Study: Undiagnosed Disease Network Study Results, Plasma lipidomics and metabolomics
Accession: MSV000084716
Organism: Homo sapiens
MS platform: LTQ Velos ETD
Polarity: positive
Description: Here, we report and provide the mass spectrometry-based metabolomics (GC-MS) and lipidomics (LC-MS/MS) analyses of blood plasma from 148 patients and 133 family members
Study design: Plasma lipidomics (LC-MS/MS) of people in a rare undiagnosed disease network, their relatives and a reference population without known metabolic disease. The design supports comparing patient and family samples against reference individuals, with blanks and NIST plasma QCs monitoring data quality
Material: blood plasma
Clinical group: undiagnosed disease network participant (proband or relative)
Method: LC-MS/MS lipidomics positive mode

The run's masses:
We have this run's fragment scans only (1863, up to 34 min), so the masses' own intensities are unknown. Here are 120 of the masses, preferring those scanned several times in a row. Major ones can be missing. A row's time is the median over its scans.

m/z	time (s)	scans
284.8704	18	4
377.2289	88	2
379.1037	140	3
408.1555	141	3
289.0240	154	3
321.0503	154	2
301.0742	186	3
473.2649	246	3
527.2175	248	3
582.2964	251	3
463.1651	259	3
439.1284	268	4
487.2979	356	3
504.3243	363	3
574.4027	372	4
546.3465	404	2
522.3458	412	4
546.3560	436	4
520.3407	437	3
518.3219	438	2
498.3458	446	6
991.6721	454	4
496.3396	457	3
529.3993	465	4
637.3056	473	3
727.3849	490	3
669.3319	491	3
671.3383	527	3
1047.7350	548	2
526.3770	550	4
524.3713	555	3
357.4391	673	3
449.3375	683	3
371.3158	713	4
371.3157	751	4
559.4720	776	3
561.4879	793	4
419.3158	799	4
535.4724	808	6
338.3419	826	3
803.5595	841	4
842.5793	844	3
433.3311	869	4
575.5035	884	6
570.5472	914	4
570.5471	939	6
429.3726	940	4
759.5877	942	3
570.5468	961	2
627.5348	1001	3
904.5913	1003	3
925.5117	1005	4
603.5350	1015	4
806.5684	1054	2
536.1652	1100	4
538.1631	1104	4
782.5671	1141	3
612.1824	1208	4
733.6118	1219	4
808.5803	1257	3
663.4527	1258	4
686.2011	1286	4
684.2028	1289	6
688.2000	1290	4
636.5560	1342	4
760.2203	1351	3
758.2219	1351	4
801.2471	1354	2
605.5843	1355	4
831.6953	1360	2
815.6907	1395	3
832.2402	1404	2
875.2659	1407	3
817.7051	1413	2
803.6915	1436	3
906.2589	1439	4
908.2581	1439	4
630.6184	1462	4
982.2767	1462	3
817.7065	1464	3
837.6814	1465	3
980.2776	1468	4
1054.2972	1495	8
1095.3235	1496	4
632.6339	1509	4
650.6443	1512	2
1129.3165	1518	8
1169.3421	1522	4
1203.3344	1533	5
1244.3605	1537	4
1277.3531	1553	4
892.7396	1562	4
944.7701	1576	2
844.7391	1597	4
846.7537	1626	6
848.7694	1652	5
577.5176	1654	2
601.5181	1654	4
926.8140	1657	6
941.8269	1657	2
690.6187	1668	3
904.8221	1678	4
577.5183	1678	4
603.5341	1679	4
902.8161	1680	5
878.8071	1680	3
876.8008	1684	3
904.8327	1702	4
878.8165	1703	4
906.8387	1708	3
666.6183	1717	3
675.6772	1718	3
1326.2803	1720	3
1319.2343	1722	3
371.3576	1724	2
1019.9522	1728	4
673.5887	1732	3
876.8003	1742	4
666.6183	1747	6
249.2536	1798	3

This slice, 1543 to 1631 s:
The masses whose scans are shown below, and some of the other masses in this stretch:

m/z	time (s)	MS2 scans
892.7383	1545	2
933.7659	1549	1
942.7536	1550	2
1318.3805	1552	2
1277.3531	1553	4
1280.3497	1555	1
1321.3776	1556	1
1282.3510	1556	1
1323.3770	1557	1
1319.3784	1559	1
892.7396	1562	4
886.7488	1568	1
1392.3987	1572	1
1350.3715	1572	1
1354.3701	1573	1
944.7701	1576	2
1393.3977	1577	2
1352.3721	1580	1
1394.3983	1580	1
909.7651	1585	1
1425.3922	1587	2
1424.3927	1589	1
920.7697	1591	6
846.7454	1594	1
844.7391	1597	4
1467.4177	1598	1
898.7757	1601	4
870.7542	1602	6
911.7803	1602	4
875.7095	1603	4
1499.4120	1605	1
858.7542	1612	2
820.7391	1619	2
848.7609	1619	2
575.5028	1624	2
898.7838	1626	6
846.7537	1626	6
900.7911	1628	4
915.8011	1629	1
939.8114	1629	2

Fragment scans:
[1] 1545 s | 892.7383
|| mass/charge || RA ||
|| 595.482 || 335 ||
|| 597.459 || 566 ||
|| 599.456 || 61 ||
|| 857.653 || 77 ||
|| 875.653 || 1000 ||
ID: Tentative composition C57H98NO6+. This scan alone may not settle the call. Much of the strong signal is not assigned to this ion.

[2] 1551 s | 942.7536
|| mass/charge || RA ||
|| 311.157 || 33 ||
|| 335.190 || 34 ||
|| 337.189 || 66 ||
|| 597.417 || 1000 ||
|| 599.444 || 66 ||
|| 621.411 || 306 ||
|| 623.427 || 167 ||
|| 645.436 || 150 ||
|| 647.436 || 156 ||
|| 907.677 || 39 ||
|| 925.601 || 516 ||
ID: Tentative composition C61H100NO6+.

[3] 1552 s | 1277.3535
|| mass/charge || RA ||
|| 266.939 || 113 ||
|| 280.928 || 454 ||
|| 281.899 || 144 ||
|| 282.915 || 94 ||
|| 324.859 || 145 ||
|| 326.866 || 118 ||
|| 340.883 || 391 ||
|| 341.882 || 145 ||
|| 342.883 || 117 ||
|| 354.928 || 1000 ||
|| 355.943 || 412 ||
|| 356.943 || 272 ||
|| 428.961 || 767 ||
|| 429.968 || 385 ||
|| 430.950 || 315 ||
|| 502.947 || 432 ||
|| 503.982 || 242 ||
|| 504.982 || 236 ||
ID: Reads as siloxane background ion. This scan alone may not settle the call. (p = 0.93)

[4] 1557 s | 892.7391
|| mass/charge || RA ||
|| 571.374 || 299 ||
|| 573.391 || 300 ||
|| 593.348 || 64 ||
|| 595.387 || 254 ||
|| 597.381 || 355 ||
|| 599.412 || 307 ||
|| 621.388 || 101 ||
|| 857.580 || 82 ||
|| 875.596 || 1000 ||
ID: Tentative composition C57H98NO6+. Much of the strong signal is not assigned to this ion.

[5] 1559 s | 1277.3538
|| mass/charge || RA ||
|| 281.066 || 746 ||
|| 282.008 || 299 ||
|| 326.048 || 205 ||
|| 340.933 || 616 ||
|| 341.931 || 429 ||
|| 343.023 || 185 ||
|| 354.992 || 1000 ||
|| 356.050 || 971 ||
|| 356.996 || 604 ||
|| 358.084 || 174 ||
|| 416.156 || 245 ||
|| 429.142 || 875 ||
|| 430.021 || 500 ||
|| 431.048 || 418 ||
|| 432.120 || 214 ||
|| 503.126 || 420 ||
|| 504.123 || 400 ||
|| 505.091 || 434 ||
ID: Reads as siloxane background ion. This scan alone may not settle the call. (p = 0.93)

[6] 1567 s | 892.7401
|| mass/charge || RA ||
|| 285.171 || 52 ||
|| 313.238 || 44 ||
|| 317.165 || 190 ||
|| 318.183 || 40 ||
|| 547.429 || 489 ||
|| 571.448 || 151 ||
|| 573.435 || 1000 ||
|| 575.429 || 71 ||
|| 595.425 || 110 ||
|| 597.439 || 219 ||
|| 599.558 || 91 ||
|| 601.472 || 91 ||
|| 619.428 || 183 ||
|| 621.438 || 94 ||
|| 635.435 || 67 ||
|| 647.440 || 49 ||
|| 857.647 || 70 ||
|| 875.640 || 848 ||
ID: Fragments: 599.558 C44H71+, 575.429 C35H59O6+. Tentative composition C57H98NO6+.

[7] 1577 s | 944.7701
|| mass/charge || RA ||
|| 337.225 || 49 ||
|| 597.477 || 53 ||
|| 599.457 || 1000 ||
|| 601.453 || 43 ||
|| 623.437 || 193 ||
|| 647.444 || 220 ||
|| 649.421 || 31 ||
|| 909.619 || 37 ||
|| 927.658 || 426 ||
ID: Tentative composition C61H102NO6+. This scan alone may not settle the call. (p = 0.89)

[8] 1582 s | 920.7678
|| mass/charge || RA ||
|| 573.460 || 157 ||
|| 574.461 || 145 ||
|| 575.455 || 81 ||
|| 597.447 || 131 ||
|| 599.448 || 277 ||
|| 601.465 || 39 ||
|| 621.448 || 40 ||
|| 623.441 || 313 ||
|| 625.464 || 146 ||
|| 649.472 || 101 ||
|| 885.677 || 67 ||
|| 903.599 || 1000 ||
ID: Tentative composition C59H102NO6+. This scan alone may not settle the call. Much of the strong signal is not assigned to this ion.

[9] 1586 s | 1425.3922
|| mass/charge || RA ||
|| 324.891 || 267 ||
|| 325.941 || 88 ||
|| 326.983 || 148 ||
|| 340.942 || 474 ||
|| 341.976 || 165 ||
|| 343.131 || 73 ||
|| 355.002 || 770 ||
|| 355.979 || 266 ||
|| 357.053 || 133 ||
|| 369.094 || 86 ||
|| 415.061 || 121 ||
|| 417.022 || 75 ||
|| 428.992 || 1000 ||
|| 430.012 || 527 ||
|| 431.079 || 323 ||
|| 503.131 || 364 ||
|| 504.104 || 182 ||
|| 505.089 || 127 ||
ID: Reads as siloxane background ion. This scan alone may not settle the call. (p = 0.93)

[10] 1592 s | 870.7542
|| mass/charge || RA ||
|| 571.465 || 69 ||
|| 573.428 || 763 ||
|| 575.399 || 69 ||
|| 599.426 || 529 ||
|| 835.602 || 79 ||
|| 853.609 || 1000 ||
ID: Tentative composition C55H100NO6+. Much of the strong signal is not assigned to this ion.

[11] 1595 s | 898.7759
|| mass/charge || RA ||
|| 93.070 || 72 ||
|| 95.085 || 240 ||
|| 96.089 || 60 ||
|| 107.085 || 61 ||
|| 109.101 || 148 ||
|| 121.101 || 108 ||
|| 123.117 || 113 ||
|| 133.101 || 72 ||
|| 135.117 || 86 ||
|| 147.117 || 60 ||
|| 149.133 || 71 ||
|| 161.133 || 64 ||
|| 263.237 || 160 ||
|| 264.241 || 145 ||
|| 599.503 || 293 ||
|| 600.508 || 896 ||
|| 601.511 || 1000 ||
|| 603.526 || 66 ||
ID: The ion is C57H102NO6+. The selected precursor is its M+2 isotope peak.

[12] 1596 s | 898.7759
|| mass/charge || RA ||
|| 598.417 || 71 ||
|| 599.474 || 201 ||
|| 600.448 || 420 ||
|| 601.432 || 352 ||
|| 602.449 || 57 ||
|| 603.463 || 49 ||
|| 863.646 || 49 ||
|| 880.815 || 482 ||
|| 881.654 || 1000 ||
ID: Tentative composition C57H102NO6+. The selected precursor is its M+2 isotope peak.

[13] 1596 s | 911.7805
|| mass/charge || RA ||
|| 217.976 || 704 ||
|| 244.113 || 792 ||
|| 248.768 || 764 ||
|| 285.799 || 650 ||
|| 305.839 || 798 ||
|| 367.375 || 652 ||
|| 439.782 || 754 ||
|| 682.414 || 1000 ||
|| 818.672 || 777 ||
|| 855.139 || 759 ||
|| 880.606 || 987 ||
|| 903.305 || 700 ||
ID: Tentative composition C57H103N2O6+. Another ion of the same compound would help confirm this.

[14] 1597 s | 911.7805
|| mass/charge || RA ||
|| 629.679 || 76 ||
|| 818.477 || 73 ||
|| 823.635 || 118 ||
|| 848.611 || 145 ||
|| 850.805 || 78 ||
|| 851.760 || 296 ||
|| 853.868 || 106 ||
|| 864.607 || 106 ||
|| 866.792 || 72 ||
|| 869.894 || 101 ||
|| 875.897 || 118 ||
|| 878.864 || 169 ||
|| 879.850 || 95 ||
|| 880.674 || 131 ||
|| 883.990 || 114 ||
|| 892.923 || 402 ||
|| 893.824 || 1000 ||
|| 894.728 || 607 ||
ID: Precursor loses C2H4O2 to 851.760. Tentative composition C57H103N2O6+. Another ion of the same compound would help confirm this.

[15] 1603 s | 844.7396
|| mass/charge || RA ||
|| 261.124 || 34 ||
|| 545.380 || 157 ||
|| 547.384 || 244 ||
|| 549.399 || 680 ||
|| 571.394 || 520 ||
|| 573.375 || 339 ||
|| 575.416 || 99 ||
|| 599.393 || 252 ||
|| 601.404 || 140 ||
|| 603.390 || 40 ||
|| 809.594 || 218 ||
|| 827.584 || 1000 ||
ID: Tentative composition C53H98NO6+. Much of the strong signal is not assigned to this ion.

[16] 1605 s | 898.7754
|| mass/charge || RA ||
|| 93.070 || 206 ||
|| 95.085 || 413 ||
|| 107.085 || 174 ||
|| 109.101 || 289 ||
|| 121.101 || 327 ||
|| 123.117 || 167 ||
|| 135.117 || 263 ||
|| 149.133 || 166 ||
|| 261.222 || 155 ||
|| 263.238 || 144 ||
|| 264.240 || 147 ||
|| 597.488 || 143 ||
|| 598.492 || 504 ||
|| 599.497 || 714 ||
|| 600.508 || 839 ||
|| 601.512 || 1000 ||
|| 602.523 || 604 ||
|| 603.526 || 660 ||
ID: The ion is C57H102NO6+. The selected precursor is its M+2 isotope peak.

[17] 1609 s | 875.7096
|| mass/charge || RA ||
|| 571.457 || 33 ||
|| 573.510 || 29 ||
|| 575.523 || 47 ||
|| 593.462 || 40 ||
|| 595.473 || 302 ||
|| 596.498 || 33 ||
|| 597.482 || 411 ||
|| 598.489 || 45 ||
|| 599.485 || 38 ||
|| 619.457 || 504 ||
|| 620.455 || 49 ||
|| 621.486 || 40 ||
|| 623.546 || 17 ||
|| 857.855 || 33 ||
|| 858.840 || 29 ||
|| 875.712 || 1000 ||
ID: Tentative composition C55H96NaO6+. This scan alone may not settle the call.

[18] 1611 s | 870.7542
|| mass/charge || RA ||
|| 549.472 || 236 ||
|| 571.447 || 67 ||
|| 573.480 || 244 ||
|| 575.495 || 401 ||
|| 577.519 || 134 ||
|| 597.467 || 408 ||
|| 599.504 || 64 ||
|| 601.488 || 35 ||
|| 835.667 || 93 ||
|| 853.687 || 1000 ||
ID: Peaks explained: 599.504 C39H67O4+, 577.519 C37H69O4+. Tentative composition C55H100NO6+. Much of the strong signal is not assigned to this ion.

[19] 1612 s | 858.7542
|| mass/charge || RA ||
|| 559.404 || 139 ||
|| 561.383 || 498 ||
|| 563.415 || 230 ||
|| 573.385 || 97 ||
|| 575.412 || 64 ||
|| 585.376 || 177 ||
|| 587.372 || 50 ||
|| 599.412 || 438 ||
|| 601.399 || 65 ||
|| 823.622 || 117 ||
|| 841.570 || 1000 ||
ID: The ion is C54H100NO6+. This scan alone may not settle the call. Much of the strong signal is not assigned to this ion.

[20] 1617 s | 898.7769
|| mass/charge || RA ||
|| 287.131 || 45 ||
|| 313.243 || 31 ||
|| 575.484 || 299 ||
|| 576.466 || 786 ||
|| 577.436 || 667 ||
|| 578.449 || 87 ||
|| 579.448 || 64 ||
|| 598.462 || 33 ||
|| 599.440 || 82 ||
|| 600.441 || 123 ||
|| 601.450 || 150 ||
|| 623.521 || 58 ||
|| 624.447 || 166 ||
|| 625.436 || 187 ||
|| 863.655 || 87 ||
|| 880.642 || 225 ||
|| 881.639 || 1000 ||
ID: Tentative composition C57H102NO6+. The selected precursor is its M+2 isotope peak.

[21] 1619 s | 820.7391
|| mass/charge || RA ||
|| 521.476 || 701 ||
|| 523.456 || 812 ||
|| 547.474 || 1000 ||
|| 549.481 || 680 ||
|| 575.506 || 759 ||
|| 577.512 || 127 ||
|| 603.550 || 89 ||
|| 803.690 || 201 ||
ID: The ion is C51H98NO6+. This scan alone may not settle the call.

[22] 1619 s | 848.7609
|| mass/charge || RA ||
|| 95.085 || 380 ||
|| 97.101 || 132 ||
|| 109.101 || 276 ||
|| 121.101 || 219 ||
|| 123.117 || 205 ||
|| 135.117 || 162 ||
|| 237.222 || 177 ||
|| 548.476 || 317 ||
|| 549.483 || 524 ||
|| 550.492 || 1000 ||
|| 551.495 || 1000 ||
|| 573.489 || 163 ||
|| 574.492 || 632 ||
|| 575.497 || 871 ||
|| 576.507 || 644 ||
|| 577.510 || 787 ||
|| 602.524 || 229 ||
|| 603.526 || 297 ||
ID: The ion is C53H100NO6+. The selected precursor is its M+2 isotope peak.

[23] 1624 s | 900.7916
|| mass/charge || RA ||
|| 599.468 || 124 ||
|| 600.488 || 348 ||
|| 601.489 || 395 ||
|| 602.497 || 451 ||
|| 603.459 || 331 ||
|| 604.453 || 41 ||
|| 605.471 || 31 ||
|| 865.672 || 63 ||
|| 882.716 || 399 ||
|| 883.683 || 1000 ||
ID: The ion is C57H104NO6+. The selected precursor is its M+2 isotope peak.

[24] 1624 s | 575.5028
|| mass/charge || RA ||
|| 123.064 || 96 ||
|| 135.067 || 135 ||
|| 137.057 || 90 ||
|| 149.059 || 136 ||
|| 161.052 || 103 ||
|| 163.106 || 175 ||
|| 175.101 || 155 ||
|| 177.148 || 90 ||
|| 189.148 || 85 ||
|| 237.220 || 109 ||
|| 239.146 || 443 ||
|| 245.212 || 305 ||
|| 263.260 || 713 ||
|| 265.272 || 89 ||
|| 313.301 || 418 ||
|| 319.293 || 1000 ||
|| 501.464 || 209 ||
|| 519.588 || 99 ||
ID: The ion is C37H67O4+. This scan alone may not settle the call. Much of the strong signal is not assigned to this ion.

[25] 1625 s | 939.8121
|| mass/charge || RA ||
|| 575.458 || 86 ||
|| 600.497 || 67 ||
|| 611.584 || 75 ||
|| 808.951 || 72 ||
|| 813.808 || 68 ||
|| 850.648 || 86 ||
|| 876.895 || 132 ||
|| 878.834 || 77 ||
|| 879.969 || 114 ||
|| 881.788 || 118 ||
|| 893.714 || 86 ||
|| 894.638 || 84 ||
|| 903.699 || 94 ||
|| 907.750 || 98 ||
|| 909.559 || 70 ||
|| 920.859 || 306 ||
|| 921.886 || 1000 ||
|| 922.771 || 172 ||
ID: Tentative composition C59H107N2O6+. Another ion of the same compound would help confirm this.

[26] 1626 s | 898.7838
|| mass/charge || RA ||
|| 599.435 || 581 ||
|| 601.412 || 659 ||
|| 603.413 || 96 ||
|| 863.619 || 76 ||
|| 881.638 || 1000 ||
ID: Tentative composition C57H104NO6+. This scan alone may not settle the call. Much of the strong signal is not assigned to this ion.

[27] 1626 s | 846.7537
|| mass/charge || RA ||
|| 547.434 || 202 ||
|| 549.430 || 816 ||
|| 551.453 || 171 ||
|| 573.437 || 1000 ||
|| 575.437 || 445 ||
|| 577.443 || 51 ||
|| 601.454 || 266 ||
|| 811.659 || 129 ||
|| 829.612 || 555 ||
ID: Tentative composition C53H100NO6+. Much of the strong signal is not assigned to this ion.

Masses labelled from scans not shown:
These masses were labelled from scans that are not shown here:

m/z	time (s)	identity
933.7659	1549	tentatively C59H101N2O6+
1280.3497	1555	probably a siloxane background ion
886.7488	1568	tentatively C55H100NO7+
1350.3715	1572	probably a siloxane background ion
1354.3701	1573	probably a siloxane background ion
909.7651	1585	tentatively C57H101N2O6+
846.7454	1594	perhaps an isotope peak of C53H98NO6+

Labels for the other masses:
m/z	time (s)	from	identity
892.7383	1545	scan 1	tentatively C57H98NO6+ (the spectrum may be mixed)
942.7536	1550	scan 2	tentatively C61H100NO6+
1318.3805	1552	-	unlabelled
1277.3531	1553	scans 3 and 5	probably a siloxane background ion
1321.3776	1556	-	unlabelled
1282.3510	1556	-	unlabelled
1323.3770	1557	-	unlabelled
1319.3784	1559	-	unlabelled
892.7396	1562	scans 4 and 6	tentatively C57H98NO6+ (the spectrum may be mixed)
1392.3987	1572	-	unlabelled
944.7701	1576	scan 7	tentatively C61H102NO6+
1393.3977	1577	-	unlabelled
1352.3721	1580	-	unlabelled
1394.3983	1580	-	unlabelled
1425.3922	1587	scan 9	probably a siloxane background ion
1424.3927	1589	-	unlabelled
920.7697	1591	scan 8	tentatively C59H102NO6+ (the spectrum may be mixed)
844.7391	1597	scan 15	tentatively C53H98NO6+ (the spectrum may be mixed)
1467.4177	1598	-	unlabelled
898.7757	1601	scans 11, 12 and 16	perhaps an isotope peak of C57H102NO6+
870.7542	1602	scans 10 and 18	tentatively C55H100NO6+ (the spectrum may be mixed)
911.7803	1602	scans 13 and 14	tentatively C57H103N2O6+
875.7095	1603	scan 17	tentatively C55H96NaO6+
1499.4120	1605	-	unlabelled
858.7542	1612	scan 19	probably C54H100NO6+ (the spectrum may be mixed)
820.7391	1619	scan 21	probably C51H98NO6+
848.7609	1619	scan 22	perhaps an isotope peak of C53H100NO6+
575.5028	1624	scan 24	probably C37H67O4+ (the spectrum may be mixed)
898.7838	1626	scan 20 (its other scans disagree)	perhaps an isotope peak of C57H102NO6+
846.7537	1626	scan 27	tentatively C53H100NO6+ (the spectrum may be mixed)
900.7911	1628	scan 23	perhaps an isotope peak of C57H104NO6+
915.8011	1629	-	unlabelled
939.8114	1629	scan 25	tentatively C59H107N2O6+